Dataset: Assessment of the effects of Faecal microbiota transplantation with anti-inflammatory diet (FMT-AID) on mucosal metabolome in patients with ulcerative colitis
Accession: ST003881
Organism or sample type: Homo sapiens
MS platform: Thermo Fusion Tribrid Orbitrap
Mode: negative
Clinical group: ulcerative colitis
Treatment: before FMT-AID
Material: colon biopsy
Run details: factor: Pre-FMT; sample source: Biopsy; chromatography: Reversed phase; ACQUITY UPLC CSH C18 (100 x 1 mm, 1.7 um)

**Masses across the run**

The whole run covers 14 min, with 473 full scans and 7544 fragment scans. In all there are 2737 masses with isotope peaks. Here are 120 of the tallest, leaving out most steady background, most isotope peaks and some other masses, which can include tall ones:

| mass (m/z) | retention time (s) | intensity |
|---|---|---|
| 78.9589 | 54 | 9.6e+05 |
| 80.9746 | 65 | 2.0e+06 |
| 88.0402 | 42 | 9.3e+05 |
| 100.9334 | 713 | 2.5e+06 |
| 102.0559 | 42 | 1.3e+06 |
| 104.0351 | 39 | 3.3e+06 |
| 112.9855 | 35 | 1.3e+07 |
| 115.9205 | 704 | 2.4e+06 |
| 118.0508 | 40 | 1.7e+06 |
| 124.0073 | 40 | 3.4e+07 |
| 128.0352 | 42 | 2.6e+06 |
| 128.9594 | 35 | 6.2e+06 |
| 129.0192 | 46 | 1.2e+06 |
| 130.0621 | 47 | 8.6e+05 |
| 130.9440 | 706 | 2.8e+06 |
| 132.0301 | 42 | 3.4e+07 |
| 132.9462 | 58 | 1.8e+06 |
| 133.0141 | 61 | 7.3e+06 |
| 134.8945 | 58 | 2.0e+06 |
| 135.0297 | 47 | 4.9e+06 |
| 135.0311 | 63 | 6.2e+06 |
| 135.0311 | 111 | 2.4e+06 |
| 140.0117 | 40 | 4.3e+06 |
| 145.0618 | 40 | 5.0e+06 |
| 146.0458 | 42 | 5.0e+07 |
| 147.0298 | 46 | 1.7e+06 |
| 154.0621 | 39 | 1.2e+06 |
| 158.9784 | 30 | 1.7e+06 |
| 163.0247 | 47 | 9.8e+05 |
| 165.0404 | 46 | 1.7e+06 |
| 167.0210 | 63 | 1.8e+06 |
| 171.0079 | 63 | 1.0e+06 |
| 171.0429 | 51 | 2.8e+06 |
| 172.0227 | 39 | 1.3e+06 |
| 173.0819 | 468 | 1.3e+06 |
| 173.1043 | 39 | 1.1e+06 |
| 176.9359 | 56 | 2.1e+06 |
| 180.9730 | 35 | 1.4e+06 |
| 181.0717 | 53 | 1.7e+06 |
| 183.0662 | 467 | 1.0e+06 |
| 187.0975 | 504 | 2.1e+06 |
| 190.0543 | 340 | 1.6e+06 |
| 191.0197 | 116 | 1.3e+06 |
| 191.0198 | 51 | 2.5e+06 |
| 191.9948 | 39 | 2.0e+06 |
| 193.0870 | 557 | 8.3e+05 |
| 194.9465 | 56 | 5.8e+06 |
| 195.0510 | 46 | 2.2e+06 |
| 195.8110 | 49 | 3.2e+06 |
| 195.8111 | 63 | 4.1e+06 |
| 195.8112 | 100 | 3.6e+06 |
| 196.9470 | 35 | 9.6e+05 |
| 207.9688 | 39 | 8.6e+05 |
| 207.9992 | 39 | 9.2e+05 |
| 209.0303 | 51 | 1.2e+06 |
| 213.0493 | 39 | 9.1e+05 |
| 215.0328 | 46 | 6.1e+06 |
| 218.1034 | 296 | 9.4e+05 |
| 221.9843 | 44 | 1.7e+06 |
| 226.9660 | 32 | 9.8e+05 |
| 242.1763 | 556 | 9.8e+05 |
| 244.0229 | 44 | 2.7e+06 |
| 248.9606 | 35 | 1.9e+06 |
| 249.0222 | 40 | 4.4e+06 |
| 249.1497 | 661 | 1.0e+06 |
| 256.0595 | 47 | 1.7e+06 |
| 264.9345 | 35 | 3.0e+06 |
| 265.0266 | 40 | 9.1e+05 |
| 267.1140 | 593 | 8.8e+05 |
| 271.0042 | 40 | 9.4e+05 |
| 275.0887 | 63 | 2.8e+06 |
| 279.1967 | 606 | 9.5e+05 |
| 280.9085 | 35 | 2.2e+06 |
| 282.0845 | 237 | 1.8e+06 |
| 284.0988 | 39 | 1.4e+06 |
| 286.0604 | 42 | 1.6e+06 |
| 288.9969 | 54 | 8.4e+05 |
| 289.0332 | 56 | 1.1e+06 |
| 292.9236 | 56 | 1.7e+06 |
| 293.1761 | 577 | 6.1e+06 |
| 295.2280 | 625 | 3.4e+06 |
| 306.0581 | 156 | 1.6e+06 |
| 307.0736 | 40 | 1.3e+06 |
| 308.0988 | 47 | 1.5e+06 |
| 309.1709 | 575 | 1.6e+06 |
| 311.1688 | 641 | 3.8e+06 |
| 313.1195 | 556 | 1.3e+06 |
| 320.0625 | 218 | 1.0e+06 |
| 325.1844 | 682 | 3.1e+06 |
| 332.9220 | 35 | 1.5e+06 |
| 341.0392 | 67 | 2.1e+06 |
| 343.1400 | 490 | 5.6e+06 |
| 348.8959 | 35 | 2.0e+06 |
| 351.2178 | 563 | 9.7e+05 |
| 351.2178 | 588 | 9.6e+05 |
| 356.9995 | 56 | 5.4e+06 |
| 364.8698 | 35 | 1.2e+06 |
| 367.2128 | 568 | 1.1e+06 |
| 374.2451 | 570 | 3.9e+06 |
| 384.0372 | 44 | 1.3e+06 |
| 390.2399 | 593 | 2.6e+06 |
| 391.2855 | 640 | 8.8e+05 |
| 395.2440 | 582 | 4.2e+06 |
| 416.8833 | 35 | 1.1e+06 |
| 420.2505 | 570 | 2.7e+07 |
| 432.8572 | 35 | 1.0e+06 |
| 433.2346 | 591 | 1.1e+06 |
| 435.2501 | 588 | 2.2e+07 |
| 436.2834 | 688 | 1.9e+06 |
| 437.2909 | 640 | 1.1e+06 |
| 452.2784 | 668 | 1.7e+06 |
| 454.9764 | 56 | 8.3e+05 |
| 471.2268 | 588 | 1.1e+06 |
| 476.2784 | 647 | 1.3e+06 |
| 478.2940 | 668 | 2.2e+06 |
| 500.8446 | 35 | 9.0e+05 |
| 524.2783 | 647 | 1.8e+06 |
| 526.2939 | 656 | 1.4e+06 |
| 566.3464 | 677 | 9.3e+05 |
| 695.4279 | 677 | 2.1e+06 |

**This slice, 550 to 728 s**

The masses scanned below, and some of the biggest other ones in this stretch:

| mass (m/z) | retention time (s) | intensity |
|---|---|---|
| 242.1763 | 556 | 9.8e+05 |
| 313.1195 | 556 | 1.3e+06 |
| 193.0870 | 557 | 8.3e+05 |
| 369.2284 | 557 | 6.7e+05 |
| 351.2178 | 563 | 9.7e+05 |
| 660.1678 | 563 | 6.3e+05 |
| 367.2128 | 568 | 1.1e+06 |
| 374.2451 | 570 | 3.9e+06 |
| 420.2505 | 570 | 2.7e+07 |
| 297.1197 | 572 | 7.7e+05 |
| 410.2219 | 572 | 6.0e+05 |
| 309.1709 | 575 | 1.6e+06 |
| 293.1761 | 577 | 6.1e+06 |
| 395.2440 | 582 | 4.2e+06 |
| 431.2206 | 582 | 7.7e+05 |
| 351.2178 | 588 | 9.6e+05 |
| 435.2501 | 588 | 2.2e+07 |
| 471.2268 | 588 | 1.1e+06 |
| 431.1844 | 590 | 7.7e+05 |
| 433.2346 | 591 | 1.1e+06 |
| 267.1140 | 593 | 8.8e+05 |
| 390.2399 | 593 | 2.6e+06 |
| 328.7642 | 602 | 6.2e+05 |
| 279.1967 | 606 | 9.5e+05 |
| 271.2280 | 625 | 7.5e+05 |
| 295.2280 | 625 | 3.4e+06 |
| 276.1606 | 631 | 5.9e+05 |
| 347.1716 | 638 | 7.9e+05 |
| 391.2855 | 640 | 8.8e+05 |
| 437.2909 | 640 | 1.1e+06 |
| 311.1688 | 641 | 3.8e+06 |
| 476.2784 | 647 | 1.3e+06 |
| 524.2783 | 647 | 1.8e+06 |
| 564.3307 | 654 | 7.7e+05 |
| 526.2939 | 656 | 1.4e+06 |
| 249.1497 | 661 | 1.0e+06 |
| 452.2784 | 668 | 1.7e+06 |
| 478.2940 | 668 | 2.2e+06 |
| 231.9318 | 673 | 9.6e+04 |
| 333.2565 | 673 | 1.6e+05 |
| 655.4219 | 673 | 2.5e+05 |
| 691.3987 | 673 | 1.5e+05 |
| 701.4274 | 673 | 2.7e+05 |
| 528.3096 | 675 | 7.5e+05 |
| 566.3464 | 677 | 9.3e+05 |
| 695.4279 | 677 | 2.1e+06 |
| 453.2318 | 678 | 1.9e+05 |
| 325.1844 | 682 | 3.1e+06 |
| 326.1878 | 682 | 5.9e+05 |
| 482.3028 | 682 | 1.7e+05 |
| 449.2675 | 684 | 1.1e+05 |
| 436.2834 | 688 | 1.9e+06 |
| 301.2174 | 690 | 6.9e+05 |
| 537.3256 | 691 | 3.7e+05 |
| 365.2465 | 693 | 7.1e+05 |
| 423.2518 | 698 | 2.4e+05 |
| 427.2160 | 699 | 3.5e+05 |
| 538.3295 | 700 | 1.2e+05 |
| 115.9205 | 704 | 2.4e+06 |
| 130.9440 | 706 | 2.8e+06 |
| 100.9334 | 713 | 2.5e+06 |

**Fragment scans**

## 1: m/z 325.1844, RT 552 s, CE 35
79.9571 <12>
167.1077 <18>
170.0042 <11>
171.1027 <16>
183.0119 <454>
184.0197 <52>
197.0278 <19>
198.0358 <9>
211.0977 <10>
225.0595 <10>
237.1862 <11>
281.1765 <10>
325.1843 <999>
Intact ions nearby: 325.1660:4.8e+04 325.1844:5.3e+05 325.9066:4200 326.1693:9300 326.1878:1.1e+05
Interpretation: C18H29O3S-; most likely C18H30O3S as [M-H]-. No structure assigned. (p = 0.99). Class: Benzene and substituted derivatives.
Possible structures for C18H30O3S [M-H]- (probability): 4-dodecan-2-ylbenzenesulfonic acid, CCCCCCCCCCC(C)c1ccc(S(=O)(=O)O)cc1 24%; 4-dodecan-3-ylbenzenesulfonic acid, CCCCCCCCCC(CC)c1ccc(S(=O)(=O)O)cc1 23%; Dodecylbenzenesulfonic acid, CCCCCCCCCCCCc1ccc(S(=O)(=O)O)cc1 5%; something else 48%
Annotated peaks: 183.0119 C8H7O3S- (C10H22 lost); 184.0197 C8H8O3S-•; 197.0278 C9H9O3S- (C9H20 lost); 325.1843 C18H29O3S- (precursor)

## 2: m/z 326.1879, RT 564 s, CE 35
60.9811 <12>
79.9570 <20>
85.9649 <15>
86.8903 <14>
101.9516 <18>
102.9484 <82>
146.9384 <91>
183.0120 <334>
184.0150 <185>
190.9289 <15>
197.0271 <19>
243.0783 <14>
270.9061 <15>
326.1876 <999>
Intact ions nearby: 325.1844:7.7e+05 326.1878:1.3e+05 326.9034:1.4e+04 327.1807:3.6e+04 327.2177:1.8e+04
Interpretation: Ion formula C18H29O3S-; adduct and structure open. The selected precursor is its M+1 isotope peak.

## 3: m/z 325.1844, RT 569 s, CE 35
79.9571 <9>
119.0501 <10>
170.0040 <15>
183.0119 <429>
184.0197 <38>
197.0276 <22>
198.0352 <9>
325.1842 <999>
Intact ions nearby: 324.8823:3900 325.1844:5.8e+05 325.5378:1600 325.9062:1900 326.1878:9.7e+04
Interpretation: [M-H]- of C18H30O3S; a weak lead is 4-dodecan-6-ylbenzenesulfonic acid, CCCCCCC(CCCCC)c1ccc(S(=O)(=O)O)cc1 or something close to it. (p = 0.52).
Annotated peaks: 183.0119 C8H7O3S- (C10H22 lost); 197.0276 C9H9O3S- (C9H20 lost); 325.1842 C18H29O3S- (precursor)

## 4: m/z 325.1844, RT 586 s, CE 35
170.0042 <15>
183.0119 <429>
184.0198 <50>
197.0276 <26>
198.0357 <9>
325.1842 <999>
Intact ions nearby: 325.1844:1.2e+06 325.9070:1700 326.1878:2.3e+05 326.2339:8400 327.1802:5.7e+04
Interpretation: Ion formula C18H29O3S-; adduct and structure open. (p = 1.00).
Annotated peaks: 183.0119 C8H7O3S- (C10H22 lost); 184.0198 C8H8O3S-•; 197.0276 C9H9O3S- (C9H20 lost); 325.1842 C18H29O3S- (precursor)

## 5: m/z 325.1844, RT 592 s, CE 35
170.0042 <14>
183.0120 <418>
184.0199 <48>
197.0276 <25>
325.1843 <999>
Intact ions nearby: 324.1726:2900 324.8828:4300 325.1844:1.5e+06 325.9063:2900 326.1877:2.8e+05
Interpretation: [M-H]- of C18H30O3S; a weak lead is 4-dodecan-6-ylbenzenesulfonic acid, CCCCCCC(CCCCC)c1ccc(S(=O)(=O)O)cc1 or something close to it. (p = 0.52).
Annotated peaks: 183.0120 C8H7O3S- (C10H22 lost); 184.0199 C8H8O3S-•; 197.0276 C9H9O3S- (C9H20 lost); 325.1843 C18H29O3S- (precursor)

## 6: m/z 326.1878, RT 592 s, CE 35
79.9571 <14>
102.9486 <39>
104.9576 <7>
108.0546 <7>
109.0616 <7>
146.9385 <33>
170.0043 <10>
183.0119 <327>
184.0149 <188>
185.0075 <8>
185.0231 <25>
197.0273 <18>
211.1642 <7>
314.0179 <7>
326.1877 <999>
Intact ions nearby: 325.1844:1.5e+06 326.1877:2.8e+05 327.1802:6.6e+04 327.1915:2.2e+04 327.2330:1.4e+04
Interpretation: C18H29O3S-; most likely C18H30O3S as [M-H]-. No structure assigned. The selected precursor is its M+1 isotope peak. (p = 0.93)

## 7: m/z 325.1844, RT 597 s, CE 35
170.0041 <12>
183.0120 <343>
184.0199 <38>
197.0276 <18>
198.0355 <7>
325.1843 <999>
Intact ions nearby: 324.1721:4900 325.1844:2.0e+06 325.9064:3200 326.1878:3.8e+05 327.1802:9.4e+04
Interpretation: [M-H]- of C18H30O3S; a weak lead is 4-dodecan-6-ylbenzenesulfonic acid, CCCCCCC(CCCCC)c1ccc(S(=O)(=O)O)cc1 or something close to it. (p = 0.52).
Annotated peaks: 183.0120 C8H7O3S- (C10H22 lost); 184.0199 C8H8O3S-•; 197.0276 C9H9O3S- (C9H20 lost); 325.1843 C18H29O3S- (precursor)

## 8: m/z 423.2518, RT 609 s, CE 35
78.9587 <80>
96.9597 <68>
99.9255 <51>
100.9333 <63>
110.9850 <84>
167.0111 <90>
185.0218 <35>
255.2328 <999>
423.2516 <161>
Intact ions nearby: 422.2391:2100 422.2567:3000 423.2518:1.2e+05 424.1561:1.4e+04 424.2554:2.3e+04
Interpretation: Best ion formula, uncertain: C20H40O7P-. This ion alone may not settle the call. (p = 0.63).
Annotated peaks: 78.9587 O3P-; 110.9850 CH4O4P-; 167.0111 C4H8O5P-; 255.2328 C16H31O2- (C4H9O5P lost); 423.2516 C20H40O7P- (precursor)

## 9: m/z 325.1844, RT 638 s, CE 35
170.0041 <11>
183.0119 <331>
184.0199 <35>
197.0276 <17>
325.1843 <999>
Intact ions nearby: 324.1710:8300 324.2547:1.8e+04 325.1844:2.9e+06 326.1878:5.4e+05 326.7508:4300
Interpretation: Ion formula C18H29O3S-; adduct and structure open. (p = 1.00). Class: Benzene and substituted derivatives.
Annotated peaks: 183.0119 C8H7O3S- (C10H22 lost); 184.0199 C8H8O3S-•; 197.0276 C9H9O3S- (C9H20 lost); 325.1843 C18H29O3S- (precursor)

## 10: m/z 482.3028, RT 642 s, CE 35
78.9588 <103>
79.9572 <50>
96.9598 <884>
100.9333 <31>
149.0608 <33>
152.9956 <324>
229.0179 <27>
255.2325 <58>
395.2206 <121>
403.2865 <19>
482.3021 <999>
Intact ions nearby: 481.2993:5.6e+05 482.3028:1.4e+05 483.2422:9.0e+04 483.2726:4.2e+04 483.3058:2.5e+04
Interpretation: C27H45O5S-; most likely C27H46O5S as [M-H]-. No structure assigned. The selected precursor is its M+1 isotope peak. (p = 0.93)

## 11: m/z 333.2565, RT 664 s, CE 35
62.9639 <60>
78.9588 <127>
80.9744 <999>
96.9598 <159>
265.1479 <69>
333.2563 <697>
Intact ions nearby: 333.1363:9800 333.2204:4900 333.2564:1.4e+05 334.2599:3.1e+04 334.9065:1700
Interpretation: C18H38O3P-; most likely C18H39O3P as [M-H]-. No structure assigned. (p = 0.94).
Possible structures for C18H39O3P [M-H]- (probability): CCCCCCCCCCCCCCCCCCO[PH](=O)O 29%; octadecan-3-yl dihydrogen phosphite, CCCCCCCCCCCCCCCC(CC)OP(O)O 3%; CC(C)CCCCCCCCCCCCCCCOP(O)O (in silico) 3%; something else 65%
Annotated peaks: 78.9588 O3P-; 80.9744 H2O3P-; 333.2563 C18H38O3P- (precursor)

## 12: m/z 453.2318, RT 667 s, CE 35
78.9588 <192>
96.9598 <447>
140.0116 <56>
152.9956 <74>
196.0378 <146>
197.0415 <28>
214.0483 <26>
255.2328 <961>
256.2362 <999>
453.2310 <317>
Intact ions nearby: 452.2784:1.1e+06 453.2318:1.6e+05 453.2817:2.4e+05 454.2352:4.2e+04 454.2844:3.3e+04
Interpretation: C24H37O6S-; most likely C24H38O6S as [M-H]-. No structure assigned. (p = 0.83) The spectrum may be mixed.
Possible structures for C24H38O6S [M-H]- (probability): CC(=O)CC(C)C1CCC2C3CC(O)C4CC(OS(=O)(=O)O)CCC4(C)C3=CCC12C 12%; CC(C=CC(=O)O)C1CCC2C3CCC4CC(OS(=O)(=O)O)CCC4(C)C3CCC12C (in silico) 9%; CC(CCC(=O)O)C1CCC2C3C4CC5CC(CCC5(C)C3CCC12C)OS(=O)(=O)O4 7%; something else 72%
Annotated peaks: 96.9598 HO4S-; 196.0378 C9H8O5-•; 255.2328 C16H31O2- (C8H6O4S lost); 453.2310 C24H37O6S- (precursor)

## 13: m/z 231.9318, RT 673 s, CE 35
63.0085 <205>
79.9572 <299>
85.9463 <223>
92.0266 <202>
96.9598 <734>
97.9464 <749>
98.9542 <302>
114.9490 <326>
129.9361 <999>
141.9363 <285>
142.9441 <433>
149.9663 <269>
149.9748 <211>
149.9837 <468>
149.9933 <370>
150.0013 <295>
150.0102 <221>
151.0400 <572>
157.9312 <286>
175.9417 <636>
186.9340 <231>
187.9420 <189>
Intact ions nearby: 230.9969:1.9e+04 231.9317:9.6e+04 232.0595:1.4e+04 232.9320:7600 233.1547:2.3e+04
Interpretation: Reads as inorganic or metal-containing ion. (p = 0.65)

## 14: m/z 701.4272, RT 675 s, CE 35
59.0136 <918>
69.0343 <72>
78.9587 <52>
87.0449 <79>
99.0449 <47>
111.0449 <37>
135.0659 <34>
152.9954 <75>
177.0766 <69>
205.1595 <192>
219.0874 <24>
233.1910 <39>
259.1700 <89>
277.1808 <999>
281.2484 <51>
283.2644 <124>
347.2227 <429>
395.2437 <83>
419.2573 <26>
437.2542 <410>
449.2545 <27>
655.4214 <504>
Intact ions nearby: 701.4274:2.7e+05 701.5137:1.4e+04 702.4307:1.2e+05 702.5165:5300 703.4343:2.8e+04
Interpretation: Ion formula C40H61O10-; adduct and structure open. (p = 0.97).
Annotated peaks: 59.0136 C2H3O2-; 69.0343 C4H5O-; 87.0449 C4H7O2-; 99.0449 C5H7O2-; 177.0766 C7H13O5-; 205.1595 C14H21O-; 259.1700 C17H23O2-; 277.1808 C17H25O3-; 281.2484 C18H33O2-; 283.2644 C18H35O2-; 347.2227 C21H31O4-; 395.2437 C22H35O6-; 437.2542 C24H37O7-; 655.4214 C39H59O8- (CH2O2 lost)

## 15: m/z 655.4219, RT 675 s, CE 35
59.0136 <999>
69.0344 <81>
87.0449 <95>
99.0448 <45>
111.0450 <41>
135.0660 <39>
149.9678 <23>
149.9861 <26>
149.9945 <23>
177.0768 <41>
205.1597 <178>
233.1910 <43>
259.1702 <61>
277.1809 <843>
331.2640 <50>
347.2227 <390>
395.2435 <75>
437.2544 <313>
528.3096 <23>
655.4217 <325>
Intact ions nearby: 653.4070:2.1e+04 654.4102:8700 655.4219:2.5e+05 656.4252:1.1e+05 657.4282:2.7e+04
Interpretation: Comes out with scan 14, and the two masses fit one molecule, C39H60O8, as [M+HCOO]- there and [M-H]- here. So this ion is probably C39H59O8-.
Annotated peaks: 59.0136 C2H3O2-; 69.0344 C4H5O-; 87.0449 C4H7O2-; 99.0448 C5H7O2-; 111.0450 C6H7O2-; 177.0768 C7H13O5-; 205.1597 C14H21O-; 233.1910 C16H25O-; 259.1702 C17H23O2-; 277.1809 C17H25O3-; 331.2640 C22H35O2-; 347.2227 C21H31O4-; 395.2435 C22H35O6-; 437.2544 C24H37O7-; 655.4217 C39H59O8- (precursor)

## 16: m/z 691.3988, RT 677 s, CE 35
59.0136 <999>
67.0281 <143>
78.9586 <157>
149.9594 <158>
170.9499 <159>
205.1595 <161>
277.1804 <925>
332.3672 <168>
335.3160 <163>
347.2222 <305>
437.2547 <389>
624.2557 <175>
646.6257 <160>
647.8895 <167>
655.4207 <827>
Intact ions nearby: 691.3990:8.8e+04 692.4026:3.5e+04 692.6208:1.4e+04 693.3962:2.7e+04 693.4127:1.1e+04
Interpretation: Comes out with scan 14, and together they fit one molecule, C39H60O8, as [M+HCOO]- there and [M+Cl]- here. Tentatively CC(C)(C)c1cc(CCC(=O)OCC(CO)(CO)COC(=O)CCc2cc(C(C)(C)C)c(O)c(C(C)(C)C)c2)cc(C(C)(C)C)c1O (C39H60O8, [M+Cl]-). (p = 0.53).
Possible structures for C39H60O8 [M+Cl]- (probability): CC(C)(C)c1cc(CCC(=O)OCC(CO)(CO)COC(=O)CCc2cc(C(C)(C)C)c(O)c(C(C)(C)C)c2)cc(C(C)(C)C)c1O 53%; something else 47%
Annotated peaks: 59.0136 C2H3O2-; 78.9586 CClO2-; 205.1595 C14H21O-; 277.1804 C17H25O3-; 347.2222 C21H31O4-; 437.2547 C24H37O7-; 655.4207 C39H59O8- (HCl lost)

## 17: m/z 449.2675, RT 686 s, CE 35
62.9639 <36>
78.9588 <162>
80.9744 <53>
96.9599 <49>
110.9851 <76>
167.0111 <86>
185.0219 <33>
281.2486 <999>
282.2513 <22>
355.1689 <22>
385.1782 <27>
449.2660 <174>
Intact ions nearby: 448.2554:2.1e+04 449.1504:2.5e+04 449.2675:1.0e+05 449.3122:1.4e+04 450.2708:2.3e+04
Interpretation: C22H42O7P-; most likely C22H43O7P as [M-H]-. No structure assigned. (p = 0.95).
Possible structures for C22H43O7P [M-H]- (probability): CCCCCCCCC=CCCCCCCCC(=O)OCC(O)COP(=O)(O)OC 47%; CCCCCCCCC=CCCCCCCCC(=O)OC(CO)COP(=O)(O)OC 17%; (2-methoxy-3-phosphonooxypropyl) (Z)-octadec-9-enoate, CCCCCCCCC=CCCCCCCCC(=O)OCC(COP(=O)(O)O)OC 4%; something else 32%
Annotated peaks: 78.9588 O3P-; 80.9744 H2O3P-; 110.9851 CH4O4P-; 167.0111 C4H8O5P-; 281.2486 C18H33O2- (C4H9O5P lost); 449.2660 C22H42O7P- (precursor)

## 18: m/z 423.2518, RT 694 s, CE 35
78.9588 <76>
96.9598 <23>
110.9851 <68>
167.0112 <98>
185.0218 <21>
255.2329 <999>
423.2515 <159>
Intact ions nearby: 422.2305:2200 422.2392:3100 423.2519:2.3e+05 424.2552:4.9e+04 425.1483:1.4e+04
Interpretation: [M-H]- of C20H41O7P; a weak lead is CCCCCCCCCCCCCCCC(=O)OCC(O)COP(=O)(O)OC or something close to it. (p = 0.56).
Annotated peaks: 78.9588 O3P-; 110.9851 CH4O4P-; 167.0112 C4H8O5P-; 255.2329 C16H31O2- (C4H9O5P lost); 423.2515 C20H40O7P- (precursor)

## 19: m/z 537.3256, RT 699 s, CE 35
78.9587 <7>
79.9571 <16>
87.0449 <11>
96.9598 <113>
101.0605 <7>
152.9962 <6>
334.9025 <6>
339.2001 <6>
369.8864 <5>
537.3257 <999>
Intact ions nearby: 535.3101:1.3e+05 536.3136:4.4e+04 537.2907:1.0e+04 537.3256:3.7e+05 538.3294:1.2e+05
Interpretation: C30H49O6S-; most likely C30H50O6S as [M-H]-. No structure assigned. (p = 0.95).
Possible structures for C30H50O6S [M-H]- (probability): CC(C)=CC(O)CC(C)C1CCC2(C)C3CCC4C(C)(CO)C(OS(=O)(=O)O)CCC45CC35CCC12C 13%; something else 87%
Annotated peaks: 87.0449 C4H7O2-; 96.9598 HO4S-; 101.0605 C5H9O2-; 339.2001 C19H31O3S- (C11H18O3 lost); 537.3257 C30H49O6S- (precursor)

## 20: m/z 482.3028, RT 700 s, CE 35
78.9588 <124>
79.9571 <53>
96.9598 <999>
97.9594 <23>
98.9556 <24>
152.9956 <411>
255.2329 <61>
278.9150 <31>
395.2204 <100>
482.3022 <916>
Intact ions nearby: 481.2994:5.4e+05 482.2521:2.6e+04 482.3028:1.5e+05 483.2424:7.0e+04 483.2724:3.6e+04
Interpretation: C27H45O5S-; most likely C27H46O5S as [M-H]-. No structure assigned. The selected precursor is its M+1 isotope peak. (p = 0.93)

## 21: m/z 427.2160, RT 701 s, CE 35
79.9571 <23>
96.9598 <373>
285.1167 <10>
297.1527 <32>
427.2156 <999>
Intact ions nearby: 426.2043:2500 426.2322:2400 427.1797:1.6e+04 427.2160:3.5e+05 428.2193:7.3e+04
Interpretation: C22H35O6S-; most likely C22H36O6S as [M-H]-. No structure assigned. (p = 0.85).
Possible structures for C22H36O6S [M-H]- (probability): CC1(C2CCC3C2(C)CCC2C(C)(C)C(OS(=O)(=O)O)CCC23C)CCC(=O)O1 12%; C=C1CCC2C(C)(COC(C)=O)CCCC2(C)C1CCC(C)=CCOS(=O)(=O)O (in silico) 4%; something else 84%
Annotated peaks: 96.9598 HO4S-; 297.1527 C16H25O3S- (C6H10O3 lost); 427.2156 C22H35O6S- (precursor)

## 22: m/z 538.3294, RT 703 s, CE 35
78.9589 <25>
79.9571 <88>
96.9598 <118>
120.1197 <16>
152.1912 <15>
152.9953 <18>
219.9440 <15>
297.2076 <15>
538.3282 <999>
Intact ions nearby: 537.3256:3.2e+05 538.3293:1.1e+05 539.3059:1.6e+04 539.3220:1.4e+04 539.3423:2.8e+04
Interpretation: C30H49O6S-; most likely C30H50O6S as [M-H]-. No structure assigned. The selected precursor is its M+1 isotope peak. (p = 0.88)

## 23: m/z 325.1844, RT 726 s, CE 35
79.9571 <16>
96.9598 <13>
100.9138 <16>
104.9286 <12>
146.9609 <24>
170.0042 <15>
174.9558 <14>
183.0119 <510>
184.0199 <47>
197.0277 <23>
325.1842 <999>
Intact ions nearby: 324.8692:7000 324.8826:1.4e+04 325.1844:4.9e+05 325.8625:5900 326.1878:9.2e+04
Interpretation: [M-H]- of C18H30O3S; a weak lead is 4-dodecan-6-ylbenzenesulfonic acid, CCCCCCC(CCCCC)c1ccc(S(=O)(=O)O)cc1 or something close to it. (p = 0.52).
Annotated peaks: 183.0119 C8H7O3S- (C10H22 lost); 197.0277 C9H9O3S- (C9H20 lost); 325.1842 C18H29O3S- (precursor)

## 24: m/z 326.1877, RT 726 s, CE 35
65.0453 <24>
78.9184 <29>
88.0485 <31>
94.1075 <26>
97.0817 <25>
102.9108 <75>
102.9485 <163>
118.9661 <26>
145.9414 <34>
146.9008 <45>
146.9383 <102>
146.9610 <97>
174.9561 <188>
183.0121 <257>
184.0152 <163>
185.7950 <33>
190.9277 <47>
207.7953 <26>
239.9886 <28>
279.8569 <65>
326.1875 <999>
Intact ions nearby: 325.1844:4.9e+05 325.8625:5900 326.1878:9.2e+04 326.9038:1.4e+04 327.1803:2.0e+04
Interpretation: Ion formula C18H29O3S-; adduct and structure open. The selected precursor is its M+1 isotope peak.

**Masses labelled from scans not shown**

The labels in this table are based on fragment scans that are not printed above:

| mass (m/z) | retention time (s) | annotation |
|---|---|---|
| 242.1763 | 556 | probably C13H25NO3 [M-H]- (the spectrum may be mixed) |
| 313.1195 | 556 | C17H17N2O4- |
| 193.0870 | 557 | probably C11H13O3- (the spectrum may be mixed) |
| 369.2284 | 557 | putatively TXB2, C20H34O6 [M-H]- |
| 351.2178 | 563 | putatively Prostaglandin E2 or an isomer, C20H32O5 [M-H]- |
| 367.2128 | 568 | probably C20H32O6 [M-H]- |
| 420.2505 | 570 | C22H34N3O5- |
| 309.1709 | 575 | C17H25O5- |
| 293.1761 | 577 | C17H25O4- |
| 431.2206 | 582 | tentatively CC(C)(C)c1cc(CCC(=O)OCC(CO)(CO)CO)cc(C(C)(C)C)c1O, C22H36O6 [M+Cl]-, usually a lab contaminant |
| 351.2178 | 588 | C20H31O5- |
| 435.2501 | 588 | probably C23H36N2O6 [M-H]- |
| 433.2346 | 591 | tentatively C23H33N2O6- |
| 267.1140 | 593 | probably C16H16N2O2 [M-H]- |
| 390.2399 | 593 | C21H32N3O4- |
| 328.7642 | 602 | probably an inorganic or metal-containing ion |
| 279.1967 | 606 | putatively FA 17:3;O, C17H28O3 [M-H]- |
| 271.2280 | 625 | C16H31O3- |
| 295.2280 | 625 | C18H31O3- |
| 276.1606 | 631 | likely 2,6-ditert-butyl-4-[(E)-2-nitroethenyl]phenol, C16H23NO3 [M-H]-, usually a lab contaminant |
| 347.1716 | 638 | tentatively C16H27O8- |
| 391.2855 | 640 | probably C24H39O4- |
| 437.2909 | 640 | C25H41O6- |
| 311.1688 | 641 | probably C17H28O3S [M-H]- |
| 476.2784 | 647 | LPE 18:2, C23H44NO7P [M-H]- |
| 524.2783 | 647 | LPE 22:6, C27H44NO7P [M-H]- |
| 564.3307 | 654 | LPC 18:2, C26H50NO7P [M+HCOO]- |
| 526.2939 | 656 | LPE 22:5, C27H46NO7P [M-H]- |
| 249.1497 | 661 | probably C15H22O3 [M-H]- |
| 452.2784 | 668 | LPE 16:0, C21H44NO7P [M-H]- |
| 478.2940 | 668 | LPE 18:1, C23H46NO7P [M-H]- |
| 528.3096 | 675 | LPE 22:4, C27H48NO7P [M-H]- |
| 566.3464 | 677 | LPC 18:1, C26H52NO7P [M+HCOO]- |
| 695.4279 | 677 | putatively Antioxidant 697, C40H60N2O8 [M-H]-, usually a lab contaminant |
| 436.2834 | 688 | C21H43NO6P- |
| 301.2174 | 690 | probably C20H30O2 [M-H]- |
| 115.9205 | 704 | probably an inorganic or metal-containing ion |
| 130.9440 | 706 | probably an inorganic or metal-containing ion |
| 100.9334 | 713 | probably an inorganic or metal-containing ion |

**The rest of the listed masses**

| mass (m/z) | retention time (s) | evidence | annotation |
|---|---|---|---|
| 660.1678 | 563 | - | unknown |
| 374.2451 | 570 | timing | probably [M-H]- of the molecule that gives 420.2505 (C21H33N3O3) |
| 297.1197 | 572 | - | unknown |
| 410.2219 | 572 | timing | probably [M+Cl]- of the molecule that gives 420.2505 (C21H33N3O3) |
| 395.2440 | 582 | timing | probably [M-H]- of the molecule that gives 431.2206 (C22H36O6), usually a lab contaminant |
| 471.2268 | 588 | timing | probably [M+Cl]- of the molecule that gives 435.2501 (C23H36N2O6) |
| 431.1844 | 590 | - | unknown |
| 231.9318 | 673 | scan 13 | probably an inorganic or metal-containing ion |
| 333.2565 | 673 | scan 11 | probably C18H39O3P [M-H]- |
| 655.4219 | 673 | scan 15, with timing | probably [M-H]- of the molecule that gives 691.3987 (C39H60O8), usually a lab contaminant |
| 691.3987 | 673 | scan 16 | tentatively CC(C)(C)c1cc(CCC(=O)OCC(CO)(CO)COC(=O)CCc2cc(C(C)(C)C)c(O)c(C(C)(C)C)c2)cc(C(C)(C)C)c1O, C39H60O8 [M+Cl]-, usually a lab contaminant |
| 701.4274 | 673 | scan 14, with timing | probably [M+HCOO]- of the molecule that gives 691.3987 (C39H60O8), usually a lab contaminant |
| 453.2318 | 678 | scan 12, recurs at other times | probably C24H38O6S [M-H]- (the spectrum may be mixed) (perhaps background, or a peak's tail) |
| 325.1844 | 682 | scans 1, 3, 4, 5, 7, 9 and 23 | tentatively 4-dodecan-6-ylbenzenesulfonic acid or an isomer, C18H30O3S [M-H]-, usually a lab contaminant |
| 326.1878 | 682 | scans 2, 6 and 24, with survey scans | probably an isotope peak of 325.1844 |
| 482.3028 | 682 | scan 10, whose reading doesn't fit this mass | unknown |
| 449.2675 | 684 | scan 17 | probably C22H43O7P [M-H]- |
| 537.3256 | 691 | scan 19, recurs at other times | probably C30H50O6S [M-H]- (perhaps background, or a peak's tail) |
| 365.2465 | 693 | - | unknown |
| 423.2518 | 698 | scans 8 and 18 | tentatively CCCCCCCCCCCCCCCC(=O)OCC(O)COP(=O)(O)OC or an isomer, C20H41O7P [M-H]- |
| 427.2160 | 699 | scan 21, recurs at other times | probably C22H36O6S [M-H]- (perhaps background, or a peak's tail) |
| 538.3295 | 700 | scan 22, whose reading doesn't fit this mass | unknown |

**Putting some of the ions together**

- At 570 s, 3 masses probably come from one molecule, C21H33N3O3: 420.2505 [M+HCOO]-, 374.2451 [M-H]- and 410.2219 [M+Cl]-.
- At 582 s, 2 masses probably come from one molecule, tentatively CC(C)(C)c1cc(CCC(=O)OCC(CO)(CO)CO)cc(C(C)(C)C)c1O (C22H36O6), usually a lab contaminant: 431.2206 [M+Cl]- and 395.2440 [M-H]-.
- At 588 s, 2 masses probably come from one molecule, C23H36N2O6: 435.2501 [M-H]- and 471.2268 [M+Cl]-.
- At 673 s, 3 masses probably come from one molecule, tentatively CC(C)(C)c1cc(CCC(=O)OCC(CO)(CO)COC(=O)CCc2cc(C(C)(C)C)c(O)c(C(C)(C)C)c2)cc(C(C)(C)C)c1O (C39H60O8), usually a lab contaminant: 691.3987 [M+Cl]-, 655.4219 [M-H]- and 701.4274 [M+HCOO]-.